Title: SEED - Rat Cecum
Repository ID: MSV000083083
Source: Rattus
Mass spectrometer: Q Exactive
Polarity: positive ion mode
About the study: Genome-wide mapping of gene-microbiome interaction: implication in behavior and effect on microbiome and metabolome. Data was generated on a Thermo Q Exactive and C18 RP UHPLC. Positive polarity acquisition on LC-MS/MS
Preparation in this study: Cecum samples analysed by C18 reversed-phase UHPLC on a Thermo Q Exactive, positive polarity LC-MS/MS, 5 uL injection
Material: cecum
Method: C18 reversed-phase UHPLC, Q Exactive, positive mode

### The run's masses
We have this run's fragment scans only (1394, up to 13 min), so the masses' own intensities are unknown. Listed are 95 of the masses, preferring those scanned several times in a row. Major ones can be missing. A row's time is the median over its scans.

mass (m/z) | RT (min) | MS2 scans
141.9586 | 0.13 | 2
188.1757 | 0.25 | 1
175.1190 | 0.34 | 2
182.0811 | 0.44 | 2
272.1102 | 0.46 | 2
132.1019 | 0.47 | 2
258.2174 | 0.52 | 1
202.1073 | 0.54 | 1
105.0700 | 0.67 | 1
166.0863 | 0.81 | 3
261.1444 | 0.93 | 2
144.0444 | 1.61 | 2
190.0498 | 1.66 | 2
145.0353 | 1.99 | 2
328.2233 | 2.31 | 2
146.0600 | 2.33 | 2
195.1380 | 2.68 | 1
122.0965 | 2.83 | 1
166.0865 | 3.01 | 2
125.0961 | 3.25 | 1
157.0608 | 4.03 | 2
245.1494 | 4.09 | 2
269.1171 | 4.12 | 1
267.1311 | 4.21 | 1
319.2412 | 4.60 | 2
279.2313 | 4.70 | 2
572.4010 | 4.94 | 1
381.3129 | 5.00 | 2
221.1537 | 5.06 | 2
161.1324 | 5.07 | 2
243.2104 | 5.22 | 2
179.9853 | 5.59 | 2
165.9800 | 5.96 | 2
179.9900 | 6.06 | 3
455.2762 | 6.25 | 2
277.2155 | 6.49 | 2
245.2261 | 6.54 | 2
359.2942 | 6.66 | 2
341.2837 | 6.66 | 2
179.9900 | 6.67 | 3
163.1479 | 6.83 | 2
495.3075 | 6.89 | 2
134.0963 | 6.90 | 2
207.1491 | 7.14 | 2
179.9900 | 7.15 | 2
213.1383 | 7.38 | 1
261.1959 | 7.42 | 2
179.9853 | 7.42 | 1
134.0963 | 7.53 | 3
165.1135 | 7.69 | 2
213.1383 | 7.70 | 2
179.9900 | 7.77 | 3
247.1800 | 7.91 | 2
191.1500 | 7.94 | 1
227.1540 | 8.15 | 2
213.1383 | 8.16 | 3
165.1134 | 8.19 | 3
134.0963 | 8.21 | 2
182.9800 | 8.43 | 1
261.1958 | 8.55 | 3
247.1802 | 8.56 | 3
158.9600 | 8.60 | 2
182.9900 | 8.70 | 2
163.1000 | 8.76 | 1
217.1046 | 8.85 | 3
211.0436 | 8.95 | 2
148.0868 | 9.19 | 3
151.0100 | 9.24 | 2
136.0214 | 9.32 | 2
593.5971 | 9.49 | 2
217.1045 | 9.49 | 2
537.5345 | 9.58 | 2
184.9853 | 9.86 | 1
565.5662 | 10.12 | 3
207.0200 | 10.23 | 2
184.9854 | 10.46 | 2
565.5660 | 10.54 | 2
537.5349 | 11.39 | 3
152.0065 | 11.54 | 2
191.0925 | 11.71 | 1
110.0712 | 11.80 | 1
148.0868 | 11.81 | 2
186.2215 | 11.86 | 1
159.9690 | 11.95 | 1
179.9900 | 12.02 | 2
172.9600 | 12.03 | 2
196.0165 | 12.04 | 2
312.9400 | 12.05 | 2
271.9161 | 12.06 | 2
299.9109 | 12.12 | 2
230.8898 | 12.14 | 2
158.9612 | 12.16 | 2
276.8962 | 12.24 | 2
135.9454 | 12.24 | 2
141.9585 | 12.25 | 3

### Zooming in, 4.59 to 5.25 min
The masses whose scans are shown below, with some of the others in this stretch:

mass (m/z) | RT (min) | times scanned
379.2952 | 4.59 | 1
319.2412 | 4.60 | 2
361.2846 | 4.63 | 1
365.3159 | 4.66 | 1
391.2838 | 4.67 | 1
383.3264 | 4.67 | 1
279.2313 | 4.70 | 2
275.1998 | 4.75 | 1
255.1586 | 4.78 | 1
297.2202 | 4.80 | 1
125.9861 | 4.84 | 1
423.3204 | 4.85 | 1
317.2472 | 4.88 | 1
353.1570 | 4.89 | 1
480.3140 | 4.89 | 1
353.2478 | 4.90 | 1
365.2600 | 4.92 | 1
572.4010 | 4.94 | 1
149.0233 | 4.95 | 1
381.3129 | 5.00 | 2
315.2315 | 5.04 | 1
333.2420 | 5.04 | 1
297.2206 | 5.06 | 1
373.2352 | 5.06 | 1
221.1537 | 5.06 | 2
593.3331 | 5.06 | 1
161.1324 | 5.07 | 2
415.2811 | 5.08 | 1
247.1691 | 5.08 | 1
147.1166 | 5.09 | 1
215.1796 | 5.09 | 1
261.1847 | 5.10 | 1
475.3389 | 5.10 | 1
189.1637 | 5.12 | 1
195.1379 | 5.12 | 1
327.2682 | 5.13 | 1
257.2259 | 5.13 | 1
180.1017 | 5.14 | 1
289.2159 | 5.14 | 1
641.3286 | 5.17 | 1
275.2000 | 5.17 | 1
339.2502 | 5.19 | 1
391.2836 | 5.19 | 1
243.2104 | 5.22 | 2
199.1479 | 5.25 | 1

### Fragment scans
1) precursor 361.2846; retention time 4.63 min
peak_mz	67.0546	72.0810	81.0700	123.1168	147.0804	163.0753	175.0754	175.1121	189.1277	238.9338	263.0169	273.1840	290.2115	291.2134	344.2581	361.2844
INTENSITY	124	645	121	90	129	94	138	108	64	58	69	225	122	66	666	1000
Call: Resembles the [M+H]+ spectrum of putrescine-C11:0 (CCCCCCCCCCC(=O)NCCCCN, m/z 257.2587); the precursor differs by +C7H4O. That gives C22H36N2O2 ([M+H]+). The formula is firmer than the structure.

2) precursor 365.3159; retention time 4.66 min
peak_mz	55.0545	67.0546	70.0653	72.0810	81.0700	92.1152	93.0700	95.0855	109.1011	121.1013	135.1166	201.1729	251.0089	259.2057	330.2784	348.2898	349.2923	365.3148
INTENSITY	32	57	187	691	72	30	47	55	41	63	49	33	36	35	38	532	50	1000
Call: Assigned ions: 348.2898 C22H38NO2+, 72.0810 C4H10N+. Ion formula C22H41N2O2+; adduct and structure open.

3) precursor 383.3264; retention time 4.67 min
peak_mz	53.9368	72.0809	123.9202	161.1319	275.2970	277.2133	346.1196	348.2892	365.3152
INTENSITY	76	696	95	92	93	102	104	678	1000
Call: Assigned ions: 365.3152 C22H41N2O2+, 72.0809 C4H10N+. Ion C22H43N2O3+, likely [M+H]+ of C22H42N2O3; structure open.

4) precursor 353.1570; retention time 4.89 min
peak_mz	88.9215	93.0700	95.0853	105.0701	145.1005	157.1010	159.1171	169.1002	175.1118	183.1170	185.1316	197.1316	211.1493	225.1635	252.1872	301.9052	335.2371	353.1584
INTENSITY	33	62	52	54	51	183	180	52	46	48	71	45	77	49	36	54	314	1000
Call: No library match. Formula: undetermined. By mass alone: 159.1171 C12H15+, 157.1010 C12H13+, 105.0701 C8H9+, 95.0853 C7H11+, 93.0700 C7H9+.

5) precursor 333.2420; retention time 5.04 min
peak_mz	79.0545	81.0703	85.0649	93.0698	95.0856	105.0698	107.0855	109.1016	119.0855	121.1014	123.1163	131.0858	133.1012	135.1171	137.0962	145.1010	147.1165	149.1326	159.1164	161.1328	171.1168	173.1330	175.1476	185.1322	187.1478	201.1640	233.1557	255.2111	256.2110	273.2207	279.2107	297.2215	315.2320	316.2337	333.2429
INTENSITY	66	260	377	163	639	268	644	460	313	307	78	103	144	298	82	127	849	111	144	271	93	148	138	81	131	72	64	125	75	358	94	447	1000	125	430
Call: Fragment formulas: 315.2320 C21H31O2+, 297.2215 C21H29O+, 147.1165 C11H15+, 109.1016 C8H13+, 107.0855 C8H11+, 95.0856 C7H11+. Ion C21H33O3+, likely [M+H]+ of C21H32O3; structure open.
Chance of each structure for C21H32O3 [M+H]+: Alfaxalone, CC(=O)C1CCC2C3CCC4CC(O)CCC4(C)C3C(=O)CC12C: 0.24; CC(=O)C1CCC2C3CCC4CCC(O)CC4(C)C3C(=O)CC12C: 0.06; CC(=O)C1CCC2C3CCC4CCCC(O)C4(C)C3C(=O)CC12C: 0.05; CC(=O)C1CCC2C3CCC4CC(O)C(=O)CC4(C)C3CCC12C: 0.05; CC(=O)C1CCC2(C)C(CCC3C4CCC(=O)OC4(C)CCC32)C1 (in silico): 0.03; other: 0.57

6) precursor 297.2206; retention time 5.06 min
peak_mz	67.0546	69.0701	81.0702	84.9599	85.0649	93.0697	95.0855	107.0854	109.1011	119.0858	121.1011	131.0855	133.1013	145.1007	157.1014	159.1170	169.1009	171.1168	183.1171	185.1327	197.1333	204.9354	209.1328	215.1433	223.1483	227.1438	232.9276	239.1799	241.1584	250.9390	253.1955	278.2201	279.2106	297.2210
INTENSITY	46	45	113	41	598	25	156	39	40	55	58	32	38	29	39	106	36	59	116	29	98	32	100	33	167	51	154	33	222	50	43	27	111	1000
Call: Comes out with scan 5, and the two masses fit one molecule, C21H32O3, as [M+H]+ there and [M+H-2H2O]+ here. That would make the ion C21H29O+.

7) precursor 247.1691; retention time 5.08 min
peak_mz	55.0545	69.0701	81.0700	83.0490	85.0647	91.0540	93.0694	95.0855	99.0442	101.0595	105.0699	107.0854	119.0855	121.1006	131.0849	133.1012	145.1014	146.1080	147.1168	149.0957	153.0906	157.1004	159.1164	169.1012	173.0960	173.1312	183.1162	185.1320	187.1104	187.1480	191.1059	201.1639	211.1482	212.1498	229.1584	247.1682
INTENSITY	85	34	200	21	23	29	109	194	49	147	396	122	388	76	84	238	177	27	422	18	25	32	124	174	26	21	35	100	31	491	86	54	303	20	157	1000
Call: Peaks explained: 187.1480 C14H19+, 147.1168 C11H15+, 119.0855 C9H11+, 105.0699 C8H9+. Ion formula C16H23O2+; adduct and structure open.

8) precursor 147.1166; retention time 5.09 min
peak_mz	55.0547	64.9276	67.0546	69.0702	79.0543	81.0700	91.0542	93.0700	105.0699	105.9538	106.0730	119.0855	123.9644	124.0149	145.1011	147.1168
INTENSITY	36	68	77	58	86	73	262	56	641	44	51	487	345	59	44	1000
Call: Assigned product ions: 119.0855 C9H11+, 105.0699 C8H9+, 91.0542 C7H7+, 81.0700 C6H9+, 79.0543 C6H7+, 67.0546 C5H7+. Ion formula C11H15+; adduct and structure open.

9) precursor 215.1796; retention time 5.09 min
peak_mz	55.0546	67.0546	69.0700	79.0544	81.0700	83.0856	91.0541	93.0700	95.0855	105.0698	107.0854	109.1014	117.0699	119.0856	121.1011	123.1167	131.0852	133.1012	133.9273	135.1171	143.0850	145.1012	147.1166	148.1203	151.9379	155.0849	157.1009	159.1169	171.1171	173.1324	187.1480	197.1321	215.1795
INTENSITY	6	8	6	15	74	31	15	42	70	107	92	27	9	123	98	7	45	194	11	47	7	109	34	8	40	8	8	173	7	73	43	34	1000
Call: Peaks explained: 159.1169 C12H15+, 133.1012 C10H13+. Ion formula C16H23+; adduct and structure open.

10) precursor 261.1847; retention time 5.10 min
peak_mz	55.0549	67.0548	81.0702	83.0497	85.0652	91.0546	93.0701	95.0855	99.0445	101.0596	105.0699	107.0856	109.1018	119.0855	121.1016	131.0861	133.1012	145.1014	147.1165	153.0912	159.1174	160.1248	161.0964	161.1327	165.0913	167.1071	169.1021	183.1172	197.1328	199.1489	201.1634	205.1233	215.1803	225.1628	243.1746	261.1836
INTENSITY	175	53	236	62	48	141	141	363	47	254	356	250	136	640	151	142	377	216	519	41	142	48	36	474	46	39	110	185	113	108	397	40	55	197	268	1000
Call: Peaks explained: 201.1634 C15H21+, 161.1327 C12H17+, 147.1165 C11H15+, 133.1012 C10H13+, 119.0855 C9H11+, 95.0855 C7H11+. Ion formula C17H25O2+; adduct and structure open.

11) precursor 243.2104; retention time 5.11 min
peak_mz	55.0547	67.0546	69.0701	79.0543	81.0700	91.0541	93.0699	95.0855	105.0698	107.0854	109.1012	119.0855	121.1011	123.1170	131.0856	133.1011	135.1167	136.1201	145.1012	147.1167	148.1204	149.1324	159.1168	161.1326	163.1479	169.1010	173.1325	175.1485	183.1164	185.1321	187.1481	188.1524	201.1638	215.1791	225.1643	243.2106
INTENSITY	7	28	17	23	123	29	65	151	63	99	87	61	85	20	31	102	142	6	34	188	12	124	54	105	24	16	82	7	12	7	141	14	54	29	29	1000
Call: Peaks explained: 187.1481 C14H19+, 149.1324 C11H17+, 147.1167 C11H15+, 135.1167 C10H15+, 95.0855 C7H11+, 81.0700 C6H9+. Ion formula C18H27+; adduct and structure open.

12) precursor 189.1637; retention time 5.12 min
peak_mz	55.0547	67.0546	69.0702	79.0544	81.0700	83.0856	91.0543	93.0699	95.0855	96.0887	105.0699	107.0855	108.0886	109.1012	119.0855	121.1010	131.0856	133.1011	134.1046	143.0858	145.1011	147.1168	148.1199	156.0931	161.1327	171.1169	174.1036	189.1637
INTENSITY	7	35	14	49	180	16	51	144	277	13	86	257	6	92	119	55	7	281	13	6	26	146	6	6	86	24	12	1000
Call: Fragments: 147.1168 C11H15+, 133.1011 C10H13+, 107.0855 C8H11+, 95.0855 C7H11+, 93.0699 C7H9+, 81.0700 C6H9+. Ion formula C14H21+; adduct and structure open.

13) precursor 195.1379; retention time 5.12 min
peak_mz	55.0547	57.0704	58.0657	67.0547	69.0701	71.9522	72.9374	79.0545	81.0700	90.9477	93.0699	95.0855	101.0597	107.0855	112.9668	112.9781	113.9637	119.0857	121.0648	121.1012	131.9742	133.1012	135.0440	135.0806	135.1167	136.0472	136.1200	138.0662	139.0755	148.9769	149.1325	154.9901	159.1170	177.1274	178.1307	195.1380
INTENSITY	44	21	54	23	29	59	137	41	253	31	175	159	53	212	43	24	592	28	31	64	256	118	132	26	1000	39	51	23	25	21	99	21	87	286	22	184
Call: Assigned ions: 177.1274 C12H17O+, 135.1167 C10H15+, 107.0855 C8H11+, 95.0855 C7H11+, 93.0699 C7H9+, 81.0700 C6H9+. Ion C12H19O2+, likely [M+H]+ of C12H18O2; structure open.

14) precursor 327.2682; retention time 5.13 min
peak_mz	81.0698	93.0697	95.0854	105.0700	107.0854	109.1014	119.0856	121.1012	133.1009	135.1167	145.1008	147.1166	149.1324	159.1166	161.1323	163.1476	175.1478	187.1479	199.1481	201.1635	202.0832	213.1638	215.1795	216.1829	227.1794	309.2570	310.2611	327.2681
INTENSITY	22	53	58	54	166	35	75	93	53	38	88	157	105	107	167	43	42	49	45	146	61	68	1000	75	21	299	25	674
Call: Ion formula C23H35O+; adduct and structure open. Class: Steroids and steroid derivatives.

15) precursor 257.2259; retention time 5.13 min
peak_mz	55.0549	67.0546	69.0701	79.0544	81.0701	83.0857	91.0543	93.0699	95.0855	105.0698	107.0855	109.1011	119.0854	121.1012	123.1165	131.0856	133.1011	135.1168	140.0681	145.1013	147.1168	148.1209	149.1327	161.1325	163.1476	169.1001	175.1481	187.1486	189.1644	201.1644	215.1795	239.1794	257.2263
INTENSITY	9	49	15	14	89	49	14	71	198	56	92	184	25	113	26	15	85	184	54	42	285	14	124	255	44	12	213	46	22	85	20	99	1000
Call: Fragment formulas: 175.1481 C13H19+, 161.1325 C12H17+, 147.1168 C11H15+, 135.1168 C10H15+, 109.1011 C8H13+, 95.0855 C7H11+. Ion formula C19H29+; adduct and structure open.
Chance of each structure: Androstane-3,17-diol, CC12CCC3C(CCC4CC(O)CCC43C)C1CCC2O as [M+H-2H2O]+: 0.14; CC12CCCC1C1CC=C3CC(O)CCC3(C)C1CC2 as [M+H-H2O]+: 0.09; CC12CCCC=C1CCC1C2CCC2(C)C(O)CCC12 as [M+H-H2O]+: 0.09; other: 0.68

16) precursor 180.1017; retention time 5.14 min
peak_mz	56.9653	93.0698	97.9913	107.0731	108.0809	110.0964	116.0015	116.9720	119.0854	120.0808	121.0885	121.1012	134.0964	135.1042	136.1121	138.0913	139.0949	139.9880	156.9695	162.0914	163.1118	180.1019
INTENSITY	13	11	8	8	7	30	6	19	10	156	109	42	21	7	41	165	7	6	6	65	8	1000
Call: Assigned product ions: 162.0914 C10H12NO+, 138.0913 C8H12NO+, 120.0808 C8H10N+. Ion formula C10H14NO2+; adduct and structure open.

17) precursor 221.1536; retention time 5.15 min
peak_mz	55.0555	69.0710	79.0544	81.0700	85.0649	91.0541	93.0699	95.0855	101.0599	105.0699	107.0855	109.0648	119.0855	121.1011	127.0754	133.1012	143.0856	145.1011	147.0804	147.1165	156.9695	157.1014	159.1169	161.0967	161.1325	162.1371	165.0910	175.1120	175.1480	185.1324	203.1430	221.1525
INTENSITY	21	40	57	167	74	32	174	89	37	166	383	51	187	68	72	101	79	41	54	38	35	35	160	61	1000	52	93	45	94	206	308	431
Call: Fragment formulas: 161.1325 C12H17+, 107.0855 C8H11+. Ion formula C14H21O2+; adduct and structure open.

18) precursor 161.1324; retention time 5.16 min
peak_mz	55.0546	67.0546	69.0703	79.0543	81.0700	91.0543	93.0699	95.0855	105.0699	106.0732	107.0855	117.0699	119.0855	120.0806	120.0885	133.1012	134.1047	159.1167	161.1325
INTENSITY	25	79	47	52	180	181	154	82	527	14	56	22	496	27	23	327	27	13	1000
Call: Peaks explained: 119.0855 C9H11+, 105.0699 C8H9+. Ion formula C12H17+; adduct and structure open.

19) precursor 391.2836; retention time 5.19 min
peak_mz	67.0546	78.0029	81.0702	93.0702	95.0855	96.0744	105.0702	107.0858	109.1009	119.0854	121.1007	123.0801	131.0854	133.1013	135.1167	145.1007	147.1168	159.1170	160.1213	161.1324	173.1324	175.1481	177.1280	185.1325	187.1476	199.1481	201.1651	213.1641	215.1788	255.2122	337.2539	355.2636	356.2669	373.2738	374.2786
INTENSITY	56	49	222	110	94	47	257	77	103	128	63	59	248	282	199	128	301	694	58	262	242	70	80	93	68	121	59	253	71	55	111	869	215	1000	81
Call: Fragment formulas: 373.2738 C24H37O3+, 355.2636 C24H35O2+, 159.1170 C12H15+, 147.1168 C11H15+. Ion formula C24H39O4+; adduct and structure open.

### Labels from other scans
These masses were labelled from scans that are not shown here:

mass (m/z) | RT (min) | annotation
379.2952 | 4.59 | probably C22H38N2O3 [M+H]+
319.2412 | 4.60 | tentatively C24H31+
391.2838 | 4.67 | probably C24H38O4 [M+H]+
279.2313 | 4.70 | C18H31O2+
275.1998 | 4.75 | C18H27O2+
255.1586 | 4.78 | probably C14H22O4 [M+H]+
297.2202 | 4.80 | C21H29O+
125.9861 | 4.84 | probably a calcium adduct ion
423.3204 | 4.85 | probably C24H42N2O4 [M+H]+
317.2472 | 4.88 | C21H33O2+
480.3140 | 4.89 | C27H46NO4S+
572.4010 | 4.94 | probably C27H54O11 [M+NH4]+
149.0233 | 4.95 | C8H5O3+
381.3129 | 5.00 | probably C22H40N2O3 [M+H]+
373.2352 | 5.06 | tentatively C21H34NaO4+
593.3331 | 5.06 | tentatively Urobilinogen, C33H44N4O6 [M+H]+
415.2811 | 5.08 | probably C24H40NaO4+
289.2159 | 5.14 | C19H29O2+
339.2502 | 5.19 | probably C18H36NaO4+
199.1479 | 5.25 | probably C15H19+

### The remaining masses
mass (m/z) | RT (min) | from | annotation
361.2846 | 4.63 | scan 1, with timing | probably [M+H-H2O]+ of the molecule that gives 379.2952 (C22H38N2O3)
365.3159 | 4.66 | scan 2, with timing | probably [M+H-H2O]+ of the molecule that gives 383.3264 (C22H42N2O3)
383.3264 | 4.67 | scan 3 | probably C22H42N2O3 [M+H]+
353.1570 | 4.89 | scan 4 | unassigned
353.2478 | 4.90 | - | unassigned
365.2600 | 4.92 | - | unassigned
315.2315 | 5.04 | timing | probably [M+H-H2O]+ of the molecule that gives 333.2420 (C21H32O3)
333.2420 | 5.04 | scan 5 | probably C21H32O3 [M+H]+
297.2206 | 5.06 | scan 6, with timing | probably [M+H-2H2O]+ of the molecule that gives 333.2420 (C21H32O3)
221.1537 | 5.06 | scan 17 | C14H21O2+
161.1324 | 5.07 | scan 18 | C12H17+
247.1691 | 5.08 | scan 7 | C16H23O2+
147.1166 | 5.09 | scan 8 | C11H15+
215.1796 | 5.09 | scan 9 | C16H23+
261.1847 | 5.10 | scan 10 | C17H25O2+
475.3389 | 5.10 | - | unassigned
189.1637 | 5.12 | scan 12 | C14H21+
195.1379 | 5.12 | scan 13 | probably C12H18O2 [M+H]+
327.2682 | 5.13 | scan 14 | C23H35O+
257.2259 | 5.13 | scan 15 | C19H29+
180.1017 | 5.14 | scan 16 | C10H14NO2+
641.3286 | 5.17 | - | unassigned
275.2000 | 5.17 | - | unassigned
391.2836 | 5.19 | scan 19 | C24H39O4+
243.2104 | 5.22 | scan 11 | C18H27+

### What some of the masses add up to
- At 4.59 min, 2 masses probably come from one molecule, C22H38N2O3: 379.2952 [M+H]+ and 361.2846 [M+H-H2O]+.
- At 4.67 min, 2 masses probably come from one molecule, C22H42N2O3: 383.3264 [M+H]+ and 365.3159 [M+H-H2O]+.
- At 5.04 min, 3 masses probably come from one molecule, C21H32O3: 333.2420 [M+H]+, 315.2315 [M+H-H2O]+ and 297.2206 [M+H-2H2O]+.